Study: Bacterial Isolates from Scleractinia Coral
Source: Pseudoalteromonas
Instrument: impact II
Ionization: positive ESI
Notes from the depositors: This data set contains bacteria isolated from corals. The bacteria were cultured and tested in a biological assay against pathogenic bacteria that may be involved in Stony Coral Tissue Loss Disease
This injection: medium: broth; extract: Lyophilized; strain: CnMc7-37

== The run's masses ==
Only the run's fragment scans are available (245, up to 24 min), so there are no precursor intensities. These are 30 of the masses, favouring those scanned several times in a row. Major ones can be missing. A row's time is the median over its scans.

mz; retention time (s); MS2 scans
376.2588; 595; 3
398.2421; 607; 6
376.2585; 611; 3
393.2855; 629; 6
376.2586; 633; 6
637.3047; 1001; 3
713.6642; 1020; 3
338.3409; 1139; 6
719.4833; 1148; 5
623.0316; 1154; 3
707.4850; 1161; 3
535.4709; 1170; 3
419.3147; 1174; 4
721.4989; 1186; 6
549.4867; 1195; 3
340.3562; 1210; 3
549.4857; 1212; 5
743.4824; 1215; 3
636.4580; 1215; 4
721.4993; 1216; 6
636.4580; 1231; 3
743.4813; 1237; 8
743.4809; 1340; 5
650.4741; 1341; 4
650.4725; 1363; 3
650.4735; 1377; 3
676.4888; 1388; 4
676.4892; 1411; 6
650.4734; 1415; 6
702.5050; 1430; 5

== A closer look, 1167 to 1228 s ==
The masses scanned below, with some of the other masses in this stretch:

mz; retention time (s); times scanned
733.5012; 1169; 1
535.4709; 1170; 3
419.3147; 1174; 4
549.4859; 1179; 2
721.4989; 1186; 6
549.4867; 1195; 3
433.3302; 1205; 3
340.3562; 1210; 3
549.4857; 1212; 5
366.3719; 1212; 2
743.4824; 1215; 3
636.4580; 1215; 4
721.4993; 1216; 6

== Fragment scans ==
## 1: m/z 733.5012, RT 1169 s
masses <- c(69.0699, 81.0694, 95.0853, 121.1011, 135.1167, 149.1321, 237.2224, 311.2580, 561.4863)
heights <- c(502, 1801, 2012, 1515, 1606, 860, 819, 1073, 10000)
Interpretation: Ion formula probably C39H74O10P+.
Fragment ions:
- 69.0699 = C5H9+
- 81.0694 = C6H9+
- 95.0853 = C7H11+
- 121.1011 = C9H13+
- 149.1321 = C11H17+
- 237.2224 = C16H29O+
- 311.2580 = C19H35O3+
- 561.4863 = C36H65O4+ loss of C3H9O6P

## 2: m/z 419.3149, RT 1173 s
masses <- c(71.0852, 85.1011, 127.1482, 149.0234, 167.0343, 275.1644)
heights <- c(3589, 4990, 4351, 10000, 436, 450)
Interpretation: Likely Diisononyl phthalate, CC(C)CCCCCCOC(=O)c1ccccc1C(=O)OCCCCCCC(C)C or a close isomer (C26H42O4, [M+H]+). Confidence 0.75. Class: Benzene and substituted derivatives.
Fragment ions:
- 71.0852 = C5H11+
- 85.1011 = C6H13+
- 127.1482 = C9H19+
- 149.0234 = C8H5O3+
- 167.0343 = C8H7O4+
- 275.1644 = C17H23O3+ loss of C9H20O

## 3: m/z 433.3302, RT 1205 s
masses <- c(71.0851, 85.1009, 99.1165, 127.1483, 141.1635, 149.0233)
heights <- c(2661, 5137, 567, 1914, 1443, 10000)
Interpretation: Ion C27H45O4+, likely [M+H]+ of C27H44O4; structure open. Confidence 0.97.
Fragment ions:
- 71.0851 = C5H11+
- 85.1009 = C6H13+
- 99.1165 = C7H15+
- 127.1483 = C9H19+
- 141.1635 = C10H21+
- 149.0233 = C8H5O3+

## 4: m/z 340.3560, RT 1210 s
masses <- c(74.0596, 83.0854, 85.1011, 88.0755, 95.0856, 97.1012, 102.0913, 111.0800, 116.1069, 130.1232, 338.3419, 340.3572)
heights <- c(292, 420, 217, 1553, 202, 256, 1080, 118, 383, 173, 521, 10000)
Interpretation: Tentatively Docosanamide, CCCCCCCCCCCCCCCCCCCCCC(N)=O or a related isomer (C22H45NO, [M+H]+). Confidence 0.68. Class: Fatty Acyls.
Fragment ions:
- 74.0596 = C3H8NO+
- 83.0854 = C6H11+
- 85.1011 = C6H13+
- 88.0755 = C4H10NO+
- 95.0856 = C7H11+
- 97.1012 = C7H13+
- 102.0913 = C5H12NO+
- 111.0800 = C7H11O+
- 116.1069 = C6H14NO+
- 130.1232 = C7H16NO+
- 340.3572 = C22H46NO+ (precursor)

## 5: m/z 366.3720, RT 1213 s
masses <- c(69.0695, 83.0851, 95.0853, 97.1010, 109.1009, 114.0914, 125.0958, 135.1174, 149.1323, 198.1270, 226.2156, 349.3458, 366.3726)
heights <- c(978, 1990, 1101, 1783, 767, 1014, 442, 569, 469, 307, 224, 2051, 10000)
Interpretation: Ion C24H48NO+, likely [M+H]+ of C24H47NO; structure open. Confidence 0.93.
Fragment ions:
- 69.0695 = C5H9+
- 83.0851 = C6H11+
- 95.0853 = C7H11+
- 97.1010 = C7H13+
- 109.1009 = C8H13+
- 114.0914 = C6H12NO+
- 125.0958 = C8H13O+
- 149.1323 = C11H17+
- 226.2156 = C14H28NO+ loss of C10H20
- 349.3458 = C24H45O+ loss of NH3
- 366.3726 = C24H48NO+ (precursor)

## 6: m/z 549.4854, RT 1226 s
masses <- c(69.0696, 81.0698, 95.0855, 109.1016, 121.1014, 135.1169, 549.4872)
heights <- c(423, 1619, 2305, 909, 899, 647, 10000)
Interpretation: Ion formula probably C35H65O4+. Confidence 0.66.
Fragment ions:
- 69.0696 = C5H9+
- 81.0698 = C6H9+
- 95.0855 = C7H11+
- 109.1016 = C8H13+
- 121.1014 = C9H13+
- 549.4872 = C35H65O4+ (precursor)

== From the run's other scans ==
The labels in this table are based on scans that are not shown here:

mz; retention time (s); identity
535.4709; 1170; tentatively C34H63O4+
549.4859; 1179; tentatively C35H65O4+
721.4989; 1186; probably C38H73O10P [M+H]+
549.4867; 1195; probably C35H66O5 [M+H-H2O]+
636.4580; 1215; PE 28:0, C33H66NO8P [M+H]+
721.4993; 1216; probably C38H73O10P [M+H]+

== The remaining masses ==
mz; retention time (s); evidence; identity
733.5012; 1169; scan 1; tentatively C39H74O10P+
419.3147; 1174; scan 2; likely Diisononyl phthalate or an isomer, C26H42O4 [M+H]+, usually a lab contaminant
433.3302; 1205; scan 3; probably C27H44O4 [M+H]+
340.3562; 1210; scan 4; tentatively Docosanamide or an isomer, C22H45NO [M+H]+, usually a lab contaminant
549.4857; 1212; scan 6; tentatively C35H65O4+
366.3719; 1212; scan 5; probably C24H47NO [M+H]+
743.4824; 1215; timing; probably [M+Na]+ of the molecule that gives 721.4993 (C38H73O10P)

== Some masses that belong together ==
- At 1216 s, 2 masses probably come from one molecule, C38H73O10P: 721.4993 [M+H]+ and 743.4824 [M+Na]+.